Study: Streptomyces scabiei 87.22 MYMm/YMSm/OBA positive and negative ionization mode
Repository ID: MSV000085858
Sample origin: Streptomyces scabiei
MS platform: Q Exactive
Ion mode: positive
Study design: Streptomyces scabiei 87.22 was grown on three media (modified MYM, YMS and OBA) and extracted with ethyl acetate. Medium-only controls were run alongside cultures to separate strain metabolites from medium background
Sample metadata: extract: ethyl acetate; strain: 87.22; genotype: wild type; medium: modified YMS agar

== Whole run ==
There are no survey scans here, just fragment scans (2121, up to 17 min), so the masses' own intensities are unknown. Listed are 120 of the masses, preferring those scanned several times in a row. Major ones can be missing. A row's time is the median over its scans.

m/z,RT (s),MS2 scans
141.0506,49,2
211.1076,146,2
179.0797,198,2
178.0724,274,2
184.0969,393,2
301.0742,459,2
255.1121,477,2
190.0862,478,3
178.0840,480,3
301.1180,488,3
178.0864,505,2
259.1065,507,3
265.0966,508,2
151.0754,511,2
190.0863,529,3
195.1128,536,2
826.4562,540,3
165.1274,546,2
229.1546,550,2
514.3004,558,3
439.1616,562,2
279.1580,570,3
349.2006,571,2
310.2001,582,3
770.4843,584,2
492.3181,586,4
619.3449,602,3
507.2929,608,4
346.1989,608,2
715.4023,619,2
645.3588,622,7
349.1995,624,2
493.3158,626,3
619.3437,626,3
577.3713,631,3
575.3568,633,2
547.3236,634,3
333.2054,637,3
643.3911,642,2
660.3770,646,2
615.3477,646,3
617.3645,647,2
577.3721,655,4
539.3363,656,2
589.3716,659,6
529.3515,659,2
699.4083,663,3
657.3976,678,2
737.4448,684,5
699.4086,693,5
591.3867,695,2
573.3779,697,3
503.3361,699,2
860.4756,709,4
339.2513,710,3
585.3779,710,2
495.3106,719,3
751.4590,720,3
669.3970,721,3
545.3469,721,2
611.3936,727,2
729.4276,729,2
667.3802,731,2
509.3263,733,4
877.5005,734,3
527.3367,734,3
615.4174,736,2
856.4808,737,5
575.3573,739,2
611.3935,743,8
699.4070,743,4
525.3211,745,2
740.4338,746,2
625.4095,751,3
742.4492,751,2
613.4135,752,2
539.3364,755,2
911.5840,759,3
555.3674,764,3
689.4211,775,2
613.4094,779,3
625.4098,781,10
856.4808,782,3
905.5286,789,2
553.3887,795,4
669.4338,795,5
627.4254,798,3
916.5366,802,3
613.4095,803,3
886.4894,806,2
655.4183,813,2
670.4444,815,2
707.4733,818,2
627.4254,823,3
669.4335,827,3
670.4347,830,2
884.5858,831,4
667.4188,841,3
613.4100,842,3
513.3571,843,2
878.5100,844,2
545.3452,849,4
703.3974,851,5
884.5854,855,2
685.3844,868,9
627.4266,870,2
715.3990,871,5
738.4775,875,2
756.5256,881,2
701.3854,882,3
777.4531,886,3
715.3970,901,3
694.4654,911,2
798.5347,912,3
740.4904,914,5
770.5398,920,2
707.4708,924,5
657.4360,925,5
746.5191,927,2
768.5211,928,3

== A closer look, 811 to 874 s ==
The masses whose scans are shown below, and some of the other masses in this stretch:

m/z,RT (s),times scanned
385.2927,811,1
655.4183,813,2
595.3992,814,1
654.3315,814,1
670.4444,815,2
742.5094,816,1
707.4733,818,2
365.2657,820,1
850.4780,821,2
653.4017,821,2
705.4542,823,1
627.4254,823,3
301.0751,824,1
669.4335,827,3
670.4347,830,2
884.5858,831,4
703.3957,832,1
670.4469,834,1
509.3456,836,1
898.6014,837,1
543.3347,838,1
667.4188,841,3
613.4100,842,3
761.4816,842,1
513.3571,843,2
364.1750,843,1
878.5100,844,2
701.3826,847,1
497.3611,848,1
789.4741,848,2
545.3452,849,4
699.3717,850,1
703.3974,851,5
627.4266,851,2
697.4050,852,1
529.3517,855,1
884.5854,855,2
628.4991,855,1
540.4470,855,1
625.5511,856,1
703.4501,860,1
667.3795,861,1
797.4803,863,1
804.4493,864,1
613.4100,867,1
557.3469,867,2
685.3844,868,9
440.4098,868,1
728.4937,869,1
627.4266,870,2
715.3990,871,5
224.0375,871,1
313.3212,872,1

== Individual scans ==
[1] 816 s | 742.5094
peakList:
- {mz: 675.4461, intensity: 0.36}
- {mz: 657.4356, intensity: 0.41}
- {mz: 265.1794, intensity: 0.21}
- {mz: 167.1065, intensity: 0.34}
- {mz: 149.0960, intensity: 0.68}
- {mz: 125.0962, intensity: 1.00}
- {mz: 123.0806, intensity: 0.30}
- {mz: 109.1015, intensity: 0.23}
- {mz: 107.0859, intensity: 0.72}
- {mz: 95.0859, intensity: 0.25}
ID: [M+NH4]+ of C40H68O11; best candidate, uncertain: Nigericin, COC1CC(CC2CCC(C)C(C(C)C(=O)O)O2)OC2(OC(C)(C3CCC(C)(C4OC(C5OC(O)(CO)C(C)CC5C)CC4C)O3)CC2C)C1C.
Possible structures for C40H68O11 [M+NH4]+ (probability): Nigericin, COC1CC(CC2CCC(C)C(C(C)C(=O)O)O2)OC2(OC(C)(C3CCC(C)(C4OC(C5OC(O)(CO)C(C)CC5C)CC4C)O3)CC2C)C1C (52%) | Abierixin, COC1CC(CC(O)CCC(C)C=C(C)C(=O)O)OC2(OC(C)(C3CCC(C)(C4OC(C5OC(O)(CO)C(C)CC5C)CC4C)O3)CC2C)C1C (12%) | CC1CC(C)C(O)(CO)OC1C1CC(C)C(C2(C)CCC(C3(C)CC(C)C4(OC(CC5CCC(C)C(C(C)C(=O)O)O5)CC(CO)C4C)O3)O2)O1 (4%) | other (32%)
Peak assignments: m/z 95.0859 C7H11+ | m/z 107.0859 C8H11+ | m/z 109.1015 C8H13+ | m/z 123.0806 C8H11O+ | m/z 125.0962 C8H13O+ | m/z 149.0960 C10H13O+ | m/z 167.1065 C10H15O2+ | m/z 265.1794 C16H25O3+ | m/z 657.4356 C39H61O8+ | m/z 675.4461 C39H63O9+

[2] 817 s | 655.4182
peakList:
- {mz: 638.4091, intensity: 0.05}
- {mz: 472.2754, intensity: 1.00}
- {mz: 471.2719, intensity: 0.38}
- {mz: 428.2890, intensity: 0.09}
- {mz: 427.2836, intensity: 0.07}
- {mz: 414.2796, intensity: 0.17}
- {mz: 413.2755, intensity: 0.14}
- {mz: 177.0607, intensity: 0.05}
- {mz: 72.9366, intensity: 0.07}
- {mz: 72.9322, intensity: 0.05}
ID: Tentative composition C37H60NaO8+. A better scan would help confirm this.

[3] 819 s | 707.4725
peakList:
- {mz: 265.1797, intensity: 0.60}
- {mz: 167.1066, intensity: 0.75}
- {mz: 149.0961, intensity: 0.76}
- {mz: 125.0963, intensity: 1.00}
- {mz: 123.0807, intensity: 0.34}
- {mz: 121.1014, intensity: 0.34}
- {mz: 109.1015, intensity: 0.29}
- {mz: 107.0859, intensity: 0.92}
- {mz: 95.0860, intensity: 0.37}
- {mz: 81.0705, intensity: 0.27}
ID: Elutes with scan 1, and the two masses fit one molecule, C40H68O11, as [M+NH4]+ there and [M+H-H2O]+ here. So this ion is probably C40H67O10+.
Peak assignments: m/z 81.0705 C6H9+ | m/z 95.0860 C7H11+ | m/z 107.0859 C8H11+ | m/z 109.1015 C8H13+ | m/z 121.1014 C9H13+ | m/z 123.0807 C8H11O+ | m/z 125.0963 C8H13O+ | m/z 149.0961 C10H13O+ | m/z 167.1066 C10H15O2+ | m/z 265.1797 C16H25O3+

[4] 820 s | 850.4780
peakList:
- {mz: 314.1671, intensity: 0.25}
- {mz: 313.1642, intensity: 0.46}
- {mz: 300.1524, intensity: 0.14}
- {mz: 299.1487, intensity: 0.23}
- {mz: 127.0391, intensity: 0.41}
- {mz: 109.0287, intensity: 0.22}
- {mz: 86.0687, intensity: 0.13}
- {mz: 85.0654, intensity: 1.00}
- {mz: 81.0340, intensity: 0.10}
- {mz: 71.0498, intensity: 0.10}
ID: C41H72NO17+; most likely C41H68O17 as [M+NH4]+. No structure assigned. Likely class: Saccharolipids.
Possible structures for C41H68O17 [M+NH4]+ (probability): CC(C)CC(=O)OCC1OC(OC2(COC(=O)CC(C)C)OC(OC(=O)CC(C)C)C(OC(=O)CC(C)C)C2OC(=O)CC(C)C)C(OC(=O)CC(C)C)C(O)C1O (8%) | CC(C)CC(=O)OCC1(OC2OC(CO)C(OC(=O)CC(C)C)C(O)C2OC(=O)CC(C)C)OC(OC(=O)CC(C)C)C(OC(=O)CC(C)C)C1OC(=O)CC(C)C (4%) | CC(C)CC(=O)OCC1(OC2OC(CO)C(O)C(OC(=O)CC(C)C)C2OC(=O)CC(C)C)OC(OC(=O)CC(C)C)C(OC(=O)CC(C)C)C1OC(=O)CC(C)C (3%) | other (85%)
Peak assignments: m/z 71.0498 C4H7O+ | m/z 81.0340 C5H5O+ | m/z 85.0654 C5H9O+ | m/z 109.0287 C6H5O2+ | m/z 127.0391 C6H7O3+ | m/z 299.1487 C15H23O6+ | m/z 313.1642 C16H25O6+ | m/z 314.1671 C23H22O+•

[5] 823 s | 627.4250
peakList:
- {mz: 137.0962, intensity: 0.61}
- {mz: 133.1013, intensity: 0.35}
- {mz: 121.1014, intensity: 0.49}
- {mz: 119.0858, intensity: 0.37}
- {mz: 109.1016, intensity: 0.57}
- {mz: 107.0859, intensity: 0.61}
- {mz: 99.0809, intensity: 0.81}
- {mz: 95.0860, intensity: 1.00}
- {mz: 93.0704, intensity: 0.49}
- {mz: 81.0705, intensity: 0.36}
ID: Level 3: related to the [M+H]+ ion of carbenoxolone, CC1(C(=O)O)CCC2(C)CCC3(C)C(=CC(=O)C4C5(C)CCC(OC(=O)CCC(=O)O)C(C)(C)C5CCC43C)C2C1, with +C4H8 (+56.0626 Da). 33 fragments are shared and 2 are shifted. Formula C38H58O7, [M+H]+. The formula is firmer than the structure.
Peak assignments: m/z 81.0705 C6H9+ | m/z 93.0704 C7H9+ | m/z 95.0860 C7H11+ | m/z 107.0859 C8H11+ | m/z 109.1016 C8H13+ | m/z 119.0858 C9H11+ | m/z 121.1014 C9H13+ | m/z 133.1013 C10H13+

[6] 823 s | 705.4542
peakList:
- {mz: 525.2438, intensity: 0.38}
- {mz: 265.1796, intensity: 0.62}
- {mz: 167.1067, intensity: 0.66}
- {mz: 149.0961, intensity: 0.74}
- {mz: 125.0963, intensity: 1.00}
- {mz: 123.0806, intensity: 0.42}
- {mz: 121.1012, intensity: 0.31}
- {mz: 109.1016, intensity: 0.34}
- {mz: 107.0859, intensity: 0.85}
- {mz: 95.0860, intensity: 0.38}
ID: Tentative composition C40H65O10+.
Peak assignments: m/z 95.0860 C7H11+ | m/z 107.0859 C8H11+ | m/z 109.1016 C8H13+ | m/z 121.1012 C9H13+ | m/z 123.0806 C8H11O+ | m/z 125.0963 C8H13O+ | m/z 149.0961 C10H13O+ | m/z 167.1067 C10H15O2+ | m/z 265.1796 C16H25O3+

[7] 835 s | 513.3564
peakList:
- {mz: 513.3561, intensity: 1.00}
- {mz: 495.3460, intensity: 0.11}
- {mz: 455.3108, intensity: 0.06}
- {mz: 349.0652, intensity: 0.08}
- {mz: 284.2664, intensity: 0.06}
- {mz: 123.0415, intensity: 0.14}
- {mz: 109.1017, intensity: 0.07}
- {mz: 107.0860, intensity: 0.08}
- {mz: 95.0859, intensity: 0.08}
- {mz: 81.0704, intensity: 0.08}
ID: Mass differences fit H2O to 495.3460. Low-mass fragments fit 109.1017 C8H13+, 107.0860 C8H11+, 95.0859 C7H11+, 81.0704 C6H9+.

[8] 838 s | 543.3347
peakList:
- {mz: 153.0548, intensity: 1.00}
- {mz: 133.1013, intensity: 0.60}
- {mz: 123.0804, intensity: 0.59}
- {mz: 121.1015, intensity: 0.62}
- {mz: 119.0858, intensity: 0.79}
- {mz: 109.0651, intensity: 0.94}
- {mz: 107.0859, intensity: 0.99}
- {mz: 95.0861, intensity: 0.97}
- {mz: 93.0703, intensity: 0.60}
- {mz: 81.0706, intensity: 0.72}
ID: Tentative formulas, best first: C29H51O7S+ 0.46; C31H48N2O4P+ 0.09. Low-mass fragments fit 153.0548 C8H9O3+, 133.1013 C10H13+, 123.0804 C8H11O+, 121.1015 C9H13+, 119.0858 C9H11+, 109.0651 C7H9O+, 107.0859 C8H11+, 95.0861 C7H11+, 93.0703 C7H9+.

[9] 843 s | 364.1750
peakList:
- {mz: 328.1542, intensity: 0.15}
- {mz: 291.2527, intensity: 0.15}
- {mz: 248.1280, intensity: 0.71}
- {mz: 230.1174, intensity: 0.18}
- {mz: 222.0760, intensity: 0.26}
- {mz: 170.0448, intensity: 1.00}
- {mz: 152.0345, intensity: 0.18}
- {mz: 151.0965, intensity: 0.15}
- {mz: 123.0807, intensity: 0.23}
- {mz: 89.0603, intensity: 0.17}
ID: C19H26NO6+; most likely C19H25NO6 as [M+H]+. No structure assigned.
Peak assignments: m/z 89.0603 C4H9O2+ | m/z 123.0807 C8H11O+ | m/z 151.0965 C6H15O4+ | m/z 152.0345 C7H6NO3+ | m/z 170.0448 C7H8NO4+ | m/z 222.0760 C11H12NO4+ | m/z 230.1174 C14H16NO2+ | m/z 248.1280 C14H18NO3+ | m/z 328.1542 C19H22NO4+

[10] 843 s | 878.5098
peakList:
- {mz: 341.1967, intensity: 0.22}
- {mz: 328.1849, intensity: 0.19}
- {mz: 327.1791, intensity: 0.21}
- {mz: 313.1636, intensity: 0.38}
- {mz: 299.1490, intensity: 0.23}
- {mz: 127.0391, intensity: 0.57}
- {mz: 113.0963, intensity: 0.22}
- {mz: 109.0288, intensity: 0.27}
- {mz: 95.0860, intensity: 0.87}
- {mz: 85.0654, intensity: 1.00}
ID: C43H76NO17+; most likely C43H72O17 as [M+NH4]+. No structure assigned.
Peak assignments: m/z 85.0654 C5H9O+ | m/z 95.0860 C7H11+ | m/z 109.0288 C6H5O2+ | m/z 113.0963 C7H13O+ | m/z 127.0391 C6H7O3+ | m/z 299.1490 C15H23O6+ | m/z 341.1967 C18H29O6+

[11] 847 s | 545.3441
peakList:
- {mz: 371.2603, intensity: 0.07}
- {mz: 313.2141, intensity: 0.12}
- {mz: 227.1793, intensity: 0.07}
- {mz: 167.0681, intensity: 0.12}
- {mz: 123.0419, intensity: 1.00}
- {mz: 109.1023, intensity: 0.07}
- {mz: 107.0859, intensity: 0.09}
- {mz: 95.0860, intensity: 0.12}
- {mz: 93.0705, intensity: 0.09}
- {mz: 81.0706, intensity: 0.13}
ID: Low-mass fragments fit 107.0859 C8H11+, 95.0860 C7H11+, 93.0705 C7H9+.

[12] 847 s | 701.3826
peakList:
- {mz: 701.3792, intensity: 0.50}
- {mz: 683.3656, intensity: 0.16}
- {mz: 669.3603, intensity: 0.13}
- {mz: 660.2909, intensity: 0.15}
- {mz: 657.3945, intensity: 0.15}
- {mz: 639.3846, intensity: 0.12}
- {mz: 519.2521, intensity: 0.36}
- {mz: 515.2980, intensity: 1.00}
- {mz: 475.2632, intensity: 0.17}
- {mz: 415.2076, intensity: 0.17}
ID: Mass differences fit CO2 to 657.3945.

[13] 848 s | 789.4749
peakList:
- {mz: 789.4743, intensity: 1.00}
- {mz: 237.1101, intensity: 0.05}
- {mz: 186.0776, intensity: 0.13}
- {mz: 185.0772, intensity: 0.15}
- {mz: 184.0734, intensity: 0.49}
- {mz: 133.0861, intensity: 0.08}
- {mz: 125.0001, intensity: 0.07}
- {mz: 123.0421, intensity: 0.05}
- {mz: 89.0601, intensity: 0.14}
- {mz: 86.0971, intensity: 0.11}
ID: Low-mass fragments fit 133.0861 C6H13O3+, 89.0601 C4H9O2+.

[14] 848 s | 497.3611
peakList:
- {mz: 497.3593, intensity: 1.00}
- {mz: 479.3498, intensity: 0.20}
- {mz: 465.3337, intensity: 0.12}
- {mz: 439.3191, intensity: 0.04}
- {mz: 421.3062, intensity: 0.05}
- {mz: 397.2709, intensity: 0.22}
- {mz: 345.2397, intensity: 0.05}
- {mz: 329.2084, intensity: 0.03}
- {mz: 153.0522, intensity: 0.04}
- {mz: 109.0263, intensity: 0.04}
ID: Tentative formulas, best first: C25H54O7P+ 0.28; C30H50NaO4+ 0.19.

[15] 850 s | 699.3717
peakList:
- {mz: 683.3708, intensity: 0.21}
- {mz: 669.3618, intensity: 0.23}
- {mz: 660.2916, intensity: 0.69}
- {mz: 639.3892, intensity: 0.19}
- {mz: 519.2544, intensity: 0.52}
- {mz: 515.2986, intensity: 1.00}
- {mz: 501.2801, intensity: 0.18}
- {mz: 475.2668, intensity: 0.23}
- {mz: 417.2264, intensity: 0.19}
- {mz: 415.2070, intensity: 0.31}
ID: Mass differences fit CH2O to 669.3618.

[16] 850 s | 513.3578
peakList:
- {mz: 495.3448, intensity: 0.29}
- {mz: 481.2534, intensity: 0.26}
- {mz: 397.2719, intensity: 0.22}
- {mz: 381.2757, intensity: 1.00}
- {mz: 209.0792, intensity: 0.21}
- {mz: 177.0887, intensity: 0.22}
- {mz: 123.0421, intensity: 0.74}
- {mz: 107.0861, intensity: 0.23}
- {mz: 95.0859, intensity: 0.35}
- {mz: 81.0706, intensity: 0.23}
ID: Low-mass fragments fit 107.0861 C8H11+, 95.0859 C7H11+.

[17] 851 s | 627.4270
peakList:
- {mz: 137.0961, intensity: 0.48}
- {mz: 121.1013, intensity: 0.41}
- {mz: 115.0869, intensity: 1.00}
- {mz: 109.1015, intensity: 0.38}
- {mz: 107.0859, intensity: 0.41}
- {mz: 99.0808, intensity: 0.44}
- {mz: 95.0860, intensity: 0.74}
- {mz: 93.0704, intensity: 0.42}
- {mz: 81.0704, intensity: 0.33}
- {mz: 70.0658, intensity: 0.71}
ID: Low-mass fragments fit 137.0961 C9H13O+, 121.1013 C9H13+, 115.0869 C5H11N2O+, 109.1015 C8H13+, 107.0859 C8H11+, 99.0808 C6H11O+, 95.0860 C7H11+, 93.0704 C7H9+, 81.0704 C6H9+.

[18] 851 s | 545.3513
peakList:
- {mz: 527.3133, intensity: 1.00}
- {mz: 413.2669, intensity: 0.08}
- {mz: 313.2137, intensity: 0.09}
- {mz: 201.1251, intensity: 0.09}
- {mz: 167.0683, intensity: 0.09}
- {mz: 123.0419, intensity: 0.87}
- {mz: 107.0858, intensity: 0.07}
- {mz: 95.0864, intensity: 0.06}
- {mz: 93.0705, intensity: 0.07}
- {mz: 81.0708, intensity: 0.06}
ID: Low-mass fragments fit 107.0858 C8H11+, 93.0705 C7H9+.

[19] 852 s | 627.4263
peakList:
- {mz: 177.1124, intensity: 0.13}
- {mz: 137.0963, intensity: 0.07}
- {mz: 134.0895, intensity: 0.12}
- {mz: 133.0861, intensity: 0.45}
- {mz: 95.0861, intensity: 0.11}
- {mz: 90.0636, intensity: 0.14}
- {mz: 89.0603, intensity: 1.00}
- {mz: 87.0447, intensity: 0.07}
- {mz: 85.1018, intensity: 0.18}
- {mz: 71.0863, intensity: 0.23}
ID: Low-mass fragments fit 137.0963 C9H13O+, 133.0861 C6H13O3+, 95.0861 C7H11+, 89.0603 C4H9O2+, 87.0447 C4H7O2+, 85.1018 C6H13+.

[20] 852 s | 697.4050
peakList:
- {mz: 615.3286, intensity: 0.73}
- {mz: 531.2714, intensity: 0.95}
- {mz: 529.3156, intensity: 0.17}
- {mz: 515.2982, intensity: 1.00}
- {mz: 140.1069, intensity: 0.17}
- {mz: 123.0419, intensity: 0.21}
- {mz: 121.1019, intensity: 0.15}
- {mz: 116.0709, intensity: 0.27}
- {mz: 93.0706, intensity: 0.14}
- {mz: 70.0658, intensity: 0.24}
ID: Low-mass fragments fit 140.1069 C8H14NO+, 116.0709 C5H10NO2+.

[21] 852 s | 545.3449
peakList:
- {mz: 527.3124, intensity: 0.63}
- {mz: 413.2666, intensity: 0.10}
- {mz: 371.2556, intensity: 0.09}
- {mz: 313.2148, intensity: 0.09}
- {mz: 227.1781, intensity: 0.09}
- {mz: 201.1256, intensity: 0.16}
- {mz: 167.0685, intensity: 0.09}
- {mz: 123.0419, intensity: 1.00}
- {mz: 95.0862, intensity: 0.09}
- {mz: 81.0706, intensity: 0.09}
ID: No annotation.

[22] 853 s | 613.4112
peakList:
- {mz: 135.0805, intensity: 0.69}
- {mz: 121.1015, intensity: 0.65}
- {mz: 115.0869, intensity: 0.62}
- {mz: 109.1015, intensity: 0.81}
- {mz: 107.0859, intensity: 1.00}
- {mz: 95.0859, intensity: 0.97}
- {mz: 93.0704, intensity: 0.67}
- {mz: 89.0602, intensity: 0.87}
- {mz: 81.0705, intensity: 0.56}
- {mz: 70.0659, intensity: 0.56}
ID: Low-mass fragments fit 135.0805 C9H11O+, 121.1015 C9H13+, 115.0869 C5H11N2O+, 109.1015 C8H13+, 107.0859 C8H11+, 95.0859 C7H11+, 93.0704 C7H9+, 89.0602 C4H9O2+, 81.0705 C6H9+.

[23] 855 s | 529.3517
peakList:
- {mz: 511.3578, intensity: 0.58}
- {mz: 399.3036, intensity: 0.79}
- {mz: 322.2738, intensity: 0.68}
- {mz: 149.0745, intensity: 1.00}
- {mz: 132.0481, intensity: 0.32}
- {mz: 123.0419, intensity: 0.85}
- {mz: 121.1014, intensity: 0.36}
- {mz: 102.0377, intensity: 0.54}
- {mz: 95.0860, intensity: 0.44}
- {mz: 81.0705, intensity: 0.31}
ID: Low-mass fragments fit 121.1014 C9H13+, 95.0860 C7H11+, 81.0705 C6H9+.

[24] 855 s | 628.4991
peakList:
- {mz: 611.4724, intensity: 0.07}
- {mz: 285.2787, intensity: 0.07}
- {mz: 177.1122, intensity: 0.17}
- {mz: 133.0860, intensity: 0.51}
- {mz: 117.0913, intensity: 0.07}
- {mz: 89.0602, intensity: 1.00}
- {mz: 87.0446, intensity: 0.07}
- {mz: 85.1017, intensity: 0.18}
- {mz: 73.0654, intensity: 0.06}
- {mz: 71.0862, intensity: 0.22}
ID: Level 3: related to the [M+NH4]+ ion of Polidocanol, CCCCCCCCCCCCOCCOCCOCCOCCOCCOCCOCCOCCOCCO, with +C2H4 (+28.0313 Da). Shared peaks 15, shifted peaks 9. Ion C32H70NO10+, neutral C32H66O10. Reads as C2H4 more (chain two carbons longer, or two methyls).
Peak assignments: m/z 71.0862 C5H11+ | m/z 73.0654 C4H9O+ | m/z 85.1017 C6H13+ | m/z 87.0446 C4H7O2+ | m/z 89.0602 C4H9O2+ | m/z 117.0913 C6H13O2+ | m/z 133.0860 C6H13O3+ | m/z 177.1122 C8H17O4+ | m/z 285.2787 C18H37O2+ | m/z 611.4724 C32H67O10+

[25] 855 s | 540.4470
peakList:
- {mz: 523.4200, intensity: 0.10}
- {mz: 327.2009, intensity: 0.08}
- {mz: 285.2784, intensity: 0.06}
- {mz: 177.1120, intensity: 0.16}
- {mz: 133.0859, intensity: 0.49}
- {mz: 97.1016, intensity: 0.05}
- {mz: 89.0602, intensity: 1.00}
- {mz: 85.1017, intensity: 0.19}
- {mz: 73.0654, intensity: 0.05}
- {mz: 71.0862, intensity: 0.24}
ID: [M+NH4]+ of C28H58O8; a weak lead is CCCCCCCCCCCCCCOCCOCCOCCOCCOCCOCCOCCO or something close to it. Likely class: Organooxygen compounds.
Peak assignments: m/z 71.0862 C5H11+ | m/z 73.0654 C4H9O+ | m/z 85.1017 C6H13+ | m/z 97.1016 C7H13+ | m/z 285.2784 C18H37O2+ | m/z 523.4200 C28H59O8+

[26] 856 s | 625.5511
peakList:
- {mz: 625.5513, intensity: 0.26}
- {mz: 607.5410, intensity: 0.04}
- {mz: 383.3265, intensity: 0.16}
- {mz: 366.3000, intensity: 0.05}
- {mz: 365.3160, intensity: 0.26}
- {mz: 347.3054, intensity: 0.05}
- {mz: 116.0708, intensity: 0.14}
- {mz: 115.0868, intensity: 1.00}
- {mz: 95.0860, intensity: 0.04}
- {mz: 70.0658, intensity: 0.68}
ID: C37H73N2O5+; most likely C37H72N2O5 as [M+H]+. No structure assigned. Likely class: Carboxylic acids and derivatives.
Possible structures for C37H72N2O5 [M+H]+ (probability): Ornithine-containing lipid, CC(C)CCCCCCCCCCCC(=O)OC(CCCCCCCCCCCC(C)C)CC(=O)NC(CCCN)C(=O)O (15%) | CCCCCCCCCCCCCCC(CC(=O)NC(CCCN)C(=O)O)OC(=O)CCCCCCCCCCCC(C)C (in silico) (6%) | CCCCCCCCCCCCCCC(=O)OC(CCCCCCCCCCCCCC)CC(=O)NC(CCCN)C(=O)O (in silico) (3%) | other (76%)
Peak assignments: m/z 70.0658 C4H8N+ | m/z 95.0860 C7H11+ | m/z 115.0868 C5H11N2O+ | m/z 116.0708 C5H10NO2+ | m/z 365.3160 C22H41N2O2+ | m/z 366.3000 C22H40NO3+ | m/z 383.3265 C22H43N2O3+ | m/z 625.5513 C37H73N2O5+ (precursor)

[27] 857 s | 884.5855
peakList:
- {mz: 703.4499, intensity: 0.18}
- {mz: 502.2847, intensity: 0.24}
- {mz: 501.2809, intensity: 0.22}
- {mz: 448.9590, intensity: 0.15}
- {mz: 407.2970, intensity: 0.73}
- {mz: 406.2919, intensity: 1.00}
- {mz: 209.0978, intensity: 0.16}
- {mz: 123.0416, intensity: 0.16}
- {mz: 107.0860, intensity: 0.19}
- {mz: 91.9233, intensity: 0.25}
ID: Low-mass fragments fit 107.0860 C8H11+.

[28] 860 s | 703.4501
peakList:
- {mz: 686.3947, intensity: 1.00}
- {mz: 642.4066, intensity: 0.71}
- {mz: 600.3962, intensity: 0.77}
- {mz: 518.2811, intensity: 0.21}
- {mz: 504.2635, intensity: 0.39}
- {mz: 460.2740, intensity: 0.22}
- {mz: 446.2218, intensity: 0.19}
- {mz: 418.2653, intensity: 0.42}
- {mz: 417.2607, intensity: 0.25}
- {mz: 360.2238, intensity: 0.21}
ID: Not annotated.

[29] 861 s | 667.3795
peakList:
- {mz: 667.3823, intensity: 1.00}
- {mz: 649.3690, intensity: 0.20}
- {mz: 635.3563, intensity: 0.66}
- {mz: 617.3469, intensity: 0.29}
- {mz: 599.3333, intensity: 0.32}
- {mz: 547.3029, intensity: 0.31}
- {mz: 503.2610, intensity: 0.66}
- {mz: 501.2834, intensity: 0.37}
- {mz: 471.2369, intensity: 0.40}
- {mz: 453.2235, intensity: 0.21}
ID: Mass differences fit H2O to 649.3690.

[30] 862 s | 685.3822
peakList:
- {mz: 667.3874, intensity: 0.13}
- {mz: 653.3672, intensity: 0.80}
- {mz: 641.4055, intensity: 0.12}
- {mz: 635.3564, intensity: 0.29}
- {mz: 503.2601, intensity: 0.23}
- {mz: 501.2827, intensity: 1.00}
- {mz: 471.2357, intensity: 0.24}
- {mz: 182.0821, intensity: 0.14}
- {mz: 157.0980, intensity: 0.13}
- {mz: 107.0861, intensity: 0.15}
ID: Low-mass fragments fit 107.0861 C8H11+.

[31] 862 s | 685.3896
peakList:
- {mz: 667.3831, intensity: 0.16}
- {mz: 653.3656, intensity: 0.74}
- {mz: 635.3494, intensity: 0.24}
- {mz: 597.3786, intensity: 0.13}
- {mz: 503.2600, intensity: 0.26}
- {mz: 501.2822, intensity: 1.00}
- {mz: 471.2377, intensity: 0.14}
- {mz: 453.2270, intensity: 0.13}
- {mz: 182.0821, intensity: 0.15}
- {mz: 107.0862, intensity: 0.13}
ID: Mass differences fit CH4O to 653.3656.

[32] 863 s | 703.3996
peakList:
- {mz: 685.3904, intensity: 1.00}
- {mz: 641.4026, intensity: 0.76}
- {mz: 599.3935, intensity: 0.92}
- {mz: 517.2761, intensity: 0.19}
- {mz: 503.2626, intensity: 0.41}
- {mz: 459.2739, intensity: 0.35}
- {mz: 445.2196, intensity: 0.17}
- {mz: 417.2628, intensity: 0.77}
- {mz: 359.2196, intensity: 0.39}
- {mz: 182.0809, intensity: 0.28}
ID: Mass differences fit H2O to 685.3904.

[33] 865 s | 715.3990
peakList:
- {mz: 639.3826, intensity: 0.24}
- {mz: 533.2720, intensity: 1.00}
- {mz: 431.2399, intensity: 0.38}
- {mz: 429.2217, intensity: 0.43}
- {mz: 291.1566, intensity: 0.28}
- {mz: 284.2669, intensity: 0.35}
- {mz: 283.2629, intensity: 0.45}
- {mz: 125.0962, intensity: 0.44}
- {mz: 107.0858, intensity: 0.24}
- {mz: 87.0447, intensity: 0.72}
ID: Low-mass fragments fit 125.0962 C8H13O+, 107.0858 C8H11+.

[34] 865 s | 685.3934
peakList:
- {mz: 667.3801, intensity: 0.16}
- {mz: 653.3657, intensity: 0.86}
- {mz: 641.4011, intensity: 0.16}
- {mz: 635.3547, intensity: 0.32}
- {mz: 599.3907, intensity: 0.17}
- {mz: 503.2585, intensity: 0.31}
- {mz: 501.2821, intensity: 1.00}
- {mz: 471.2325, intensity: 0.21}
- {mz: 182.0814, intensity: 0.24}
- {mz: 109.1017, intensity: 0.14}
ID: Low-mass fragments fit 109.1017 C8H13+.

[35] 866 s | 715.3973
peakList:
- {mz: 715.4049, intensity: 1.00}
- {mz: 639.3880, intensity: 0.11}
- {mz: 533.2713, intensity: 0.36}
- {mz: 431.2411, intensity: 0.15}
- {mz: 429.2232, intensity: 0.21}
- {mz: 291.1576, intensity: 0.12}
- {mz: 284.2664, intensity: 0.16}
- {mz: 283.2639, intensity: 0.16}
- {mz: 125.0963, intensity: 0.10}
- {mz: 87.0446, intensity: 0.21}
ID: Low-mass fragments fit 125.0963 C8H13O+, 87.0446 C4H7O2+.

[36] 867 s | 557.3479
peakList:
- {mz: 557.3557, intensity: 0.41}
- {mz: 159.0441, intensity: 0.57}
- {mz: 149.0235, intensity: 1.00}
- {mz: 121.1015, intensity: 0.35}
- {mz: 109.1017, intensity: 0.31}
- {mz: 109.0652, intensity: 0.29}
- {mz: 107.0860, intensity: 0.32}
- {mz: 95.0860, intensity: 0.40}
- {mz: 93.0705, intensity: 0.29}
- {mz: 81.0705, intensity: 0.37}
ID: Tentative composition C33H49O7+. This spectrum alone may not be enough to confirm it.
Peak assignments: m/z 81.0705 C6H9+ | m/z 93.0705 C7H9+ | m/z 95.0860 C7H11+ | m/z 107.0860 C8H11+ | m/z 109.0652 C7H9O+ | m/z 109.1017 C8H13+ | m/z 121.1015 C9H13+ | m/z 149.0235 C8H5O3+ | m/z 159.0441 C10H7O2+

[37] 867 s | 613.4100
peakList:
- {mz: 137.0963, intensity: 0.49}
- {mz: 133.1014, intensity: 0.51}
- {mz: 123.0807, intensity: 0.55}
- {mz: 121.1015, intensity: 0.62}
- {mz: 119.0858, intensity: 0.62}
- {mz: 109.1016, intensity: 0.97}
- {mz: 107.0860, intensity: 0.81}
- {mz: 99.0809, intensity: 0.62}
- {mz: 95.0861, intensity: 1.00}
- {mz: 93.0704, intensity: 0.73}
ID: Level 3: related to the [M+H]+ ion of carbenoxolone, CC1(C(=O)O)CCC2(C)CCC3(C)C(=CC(=O)C4C5(C)CCC(OC(=O)CCC(=O)O)C(C)(C)C5CCC43C)C2C1, with +C3H6 (+42.0470 Da). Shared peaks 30, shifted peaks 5. Ion C37H57O7+, neutral C37H56O7. The link is tentative.
Peak assignments: m/z 93.0704 C7H9+ | m/z 95.0861 C7H11+ | m/z 107.0860 C8H11+ | m/z 109.1016 C8H13+ | m/z 119.0858 C9H11+ | m/z 121.1015 C9H13+ | m/z 123.0807 C8H11O+ | m/z 133.1014 C10H13+ | m/z 137.0963 C9H13O+

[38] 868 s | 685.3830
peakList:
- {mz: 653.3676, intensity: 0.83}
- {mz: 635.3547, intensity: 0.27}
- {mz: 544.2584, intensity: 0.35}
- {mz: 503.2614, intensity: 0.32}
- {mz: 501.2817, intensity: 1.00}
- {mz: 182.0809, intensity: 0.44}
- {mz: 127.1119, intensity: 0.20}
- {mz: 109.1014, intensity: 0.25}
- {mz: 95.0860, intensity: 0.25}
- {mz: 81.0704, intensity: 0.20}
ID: Low-mass fragments fit 127.1119 C8H15O+, 109.1014 C8H13+, 95.0860 C7H11+, 81.0704 C6H9+.

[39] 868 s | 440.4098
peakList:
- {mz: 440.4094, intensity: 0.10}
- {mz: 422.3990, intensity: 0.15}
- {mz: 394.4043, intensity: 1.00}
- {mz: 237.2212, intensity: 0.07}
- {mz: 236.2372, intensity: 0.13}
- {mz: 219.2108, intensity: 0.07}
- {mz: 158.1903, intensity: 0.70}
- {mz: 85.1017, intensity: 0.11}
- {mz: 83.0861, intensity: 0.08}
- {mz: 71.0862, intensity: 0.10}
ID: C27H54NO3+; most likely C27H53NO3 as [M+H]+. No structure assigned. Likely class: Fatty Acyls.
Peak assignments: m/z 71.0862 C5H11+ | m/z 83.0861 C6H11+ | m/z 85.1017 C6H13+ | m/z 158.1903 C10H24N+ | m/z 219.2108 C16H27+ | m/z 236.2372 C16H30N+ | m/z 237.2212 C16H29O+ | m/z 394.4043 C26H52NO+ | m/z 422.3990 C27H52NO2+ | m/z 440.4094 C27H54NO3+ (precursor)

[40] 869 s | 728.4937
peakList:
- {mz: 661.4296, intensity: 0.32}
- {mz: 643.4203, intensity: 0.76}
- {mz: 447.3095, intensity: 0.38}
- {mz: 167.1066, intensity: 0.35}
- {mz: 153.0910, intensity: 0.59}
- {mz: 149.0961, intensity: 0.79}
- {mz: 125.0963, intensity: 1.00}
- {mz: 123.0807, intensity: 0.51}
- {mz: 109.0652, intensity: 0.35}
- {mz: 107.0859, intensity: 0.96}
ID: C39H70NO11+; most likely C39H66O11 as [M+NH4]+. No structure assigned.
Possible structures for C39H66O11 [M+NH4]+ (probability): O-Demethylabierixin, CC(=CC(C)C(=O)O)CCC(O)CC1CC(O)C(C)C2(O1)OC(C)(C1CCC(C)(C3OC(C4OC(O)(CO)C(C)CC4C)CC3C)O1)CC2C (5%) | C=CCOC(=O)C(C)C(OC)C(C)C1OC2(CCC(C)(C3CCC(CC)(C4OC(C5OC(O)(CO)C(C)CC5C)CC4C)O3)O2)CC(O)C1C (4%) | CC1CC(C)C(O)(CO)OC1C1CC(C)C(C2(C)CCC(C3(C)CC(C)C4(OC(CC5CCC(C)C(C(C)C(=O)O)O5)CC(O)C4C)O3)O2)O1 (in silico) (3%) | other (88%)
Peak assignments: m/z 107.0859 C8H11+ | m/z 109.0652 C7H9O+ | m/z 123.0807 C8H11O+ | m/z 125.0963 C8H13O+ | m/z 149.0961 C10H13O+ | m/z 153.0910 C9H13O2+ | m/z 167.1066 C10H15O2+ | m/z 643.4203 C38H59O8+

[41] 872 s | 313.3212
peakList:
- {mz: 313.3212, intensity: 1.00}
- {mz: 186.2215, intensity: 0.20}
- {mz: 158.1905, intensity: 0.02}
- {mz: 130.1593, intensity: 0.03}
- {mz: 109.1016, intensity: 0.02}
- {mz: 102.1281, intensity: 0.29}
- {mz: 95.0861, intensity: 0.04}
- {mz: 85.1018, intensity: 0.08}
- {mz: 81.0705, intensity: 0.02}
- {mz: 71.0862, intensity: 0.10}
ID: C19H41N2O+; most likely C19H40N2O as [M+H]+. No structure assigned. Likely class: Organic carbonic acids and derivatives.
Possible structures for C19H40N2O [M+H]+ (probability): 1-dodecyl-3-hexylurea, CCCCCCCCCCCCNC(=O)NCCCCCC (37%) | other (63%)
Peak assignments: m/z 71.0862 C5H11+ | m/z 81.0705 C6H9+ | m/z 85.1018 C6H13+ | m/z 95.0861 C7H11+ | m/z 102.1281 C6H16N+ | m/z 109.1016 C8H13+ | m/z 130.1593 C8H20N+ | m/z 158.1905 C10H24N+ | m/z 186.2215 C12H28N+ | m/z 313.3212 C19H41N2O+ (precursor)

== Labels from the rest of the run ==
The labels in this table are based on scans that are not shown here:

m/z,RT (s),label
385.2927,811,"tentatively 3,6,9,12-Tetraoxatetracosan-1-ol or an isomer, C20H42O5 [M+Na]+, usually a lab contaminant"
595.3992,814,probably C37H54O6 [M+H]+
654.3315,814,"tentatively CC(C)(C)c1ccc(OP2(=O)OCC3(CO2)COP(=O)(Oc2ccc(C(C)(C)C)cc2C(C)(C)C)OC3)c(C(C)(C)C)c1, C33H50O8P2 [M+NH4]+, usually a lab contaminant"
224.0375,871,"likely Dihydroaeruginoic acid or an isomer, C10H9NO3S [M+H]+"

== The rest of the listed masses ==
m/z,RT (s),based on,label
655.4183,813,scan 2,tentatively C37H60NaO8+
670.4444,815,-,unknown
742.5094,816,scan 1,"tentatively Nigericin, C40H68O11 [M+NH4]+"
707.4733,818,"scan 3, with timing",probably [M+H-H2O]+ of the molecule that gives 742.5094 (tentatively Nigericin)
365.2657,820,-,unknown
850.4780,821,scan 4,probably C41H68O17 [M+NH4]+
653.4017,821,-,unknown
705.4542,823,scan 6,tentatively C40H65O10+
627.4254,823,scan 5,probably C38H58O7 [M+H]+
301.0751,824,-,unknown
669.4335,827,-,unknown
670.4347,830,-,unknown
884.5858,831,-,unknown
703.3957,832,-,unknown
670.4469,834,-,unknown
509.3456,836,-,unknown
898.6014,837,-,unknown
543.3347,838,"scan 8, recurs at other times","unknown (perhaps background, or a peak's tail)"
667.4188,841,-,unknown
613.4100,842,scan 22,unknown
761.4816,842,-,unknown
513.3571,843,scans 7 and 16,unknown
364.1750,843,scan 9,probably C19H25NO6 [M+H]+
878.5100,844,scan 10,probably C43H72O17 [M+NH4]+
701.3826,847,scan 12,unknown
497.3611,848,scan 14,unknown
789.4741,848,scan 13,unknown
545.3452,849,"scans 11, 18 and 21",unknown
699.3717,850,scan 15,unknown
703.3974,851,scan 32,unknown
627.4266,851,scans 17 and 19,unknown
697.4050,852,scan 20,unknown
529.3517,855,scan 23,unknown
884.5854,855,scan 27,unknown
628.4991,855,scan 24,probably C32H66O10 [M+NH4]+
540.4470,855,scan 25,"tentatively CCCCCCCCCCCCCCOCCOCCOCCOCCOCCOCCOCCO or an isomer, C28H58O8 [M+NH4]+, usually a lab contaminant"
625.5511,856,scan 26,probably C37H72N2O5 [M+H]+
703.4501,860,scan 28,unknown
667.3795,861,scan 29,unknown
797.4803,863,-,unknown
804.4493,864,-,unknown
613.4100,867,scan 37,probably C37H56O7 [M+H]+
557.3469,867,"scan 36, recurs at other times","tentatively C33H49O7+ (perhaps background, or a peak's tail)"
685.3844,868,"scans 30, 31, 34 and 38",unknown
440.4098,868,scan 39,probably C27H53NO3 [M+H]+
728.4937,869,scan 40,probably C39H66O11 [M+NH4]+
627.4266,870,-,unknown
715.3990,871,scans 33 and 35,unknown
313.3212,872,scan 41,probably C19H40N2O [M+H]+

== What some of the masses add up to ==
- At 816 s, 2 masses probably come from one molecule, tentatively Nigericin (C40H68O11): 742.5094 [M+NH4]+ and 707.4733 [M+H-H2O]+.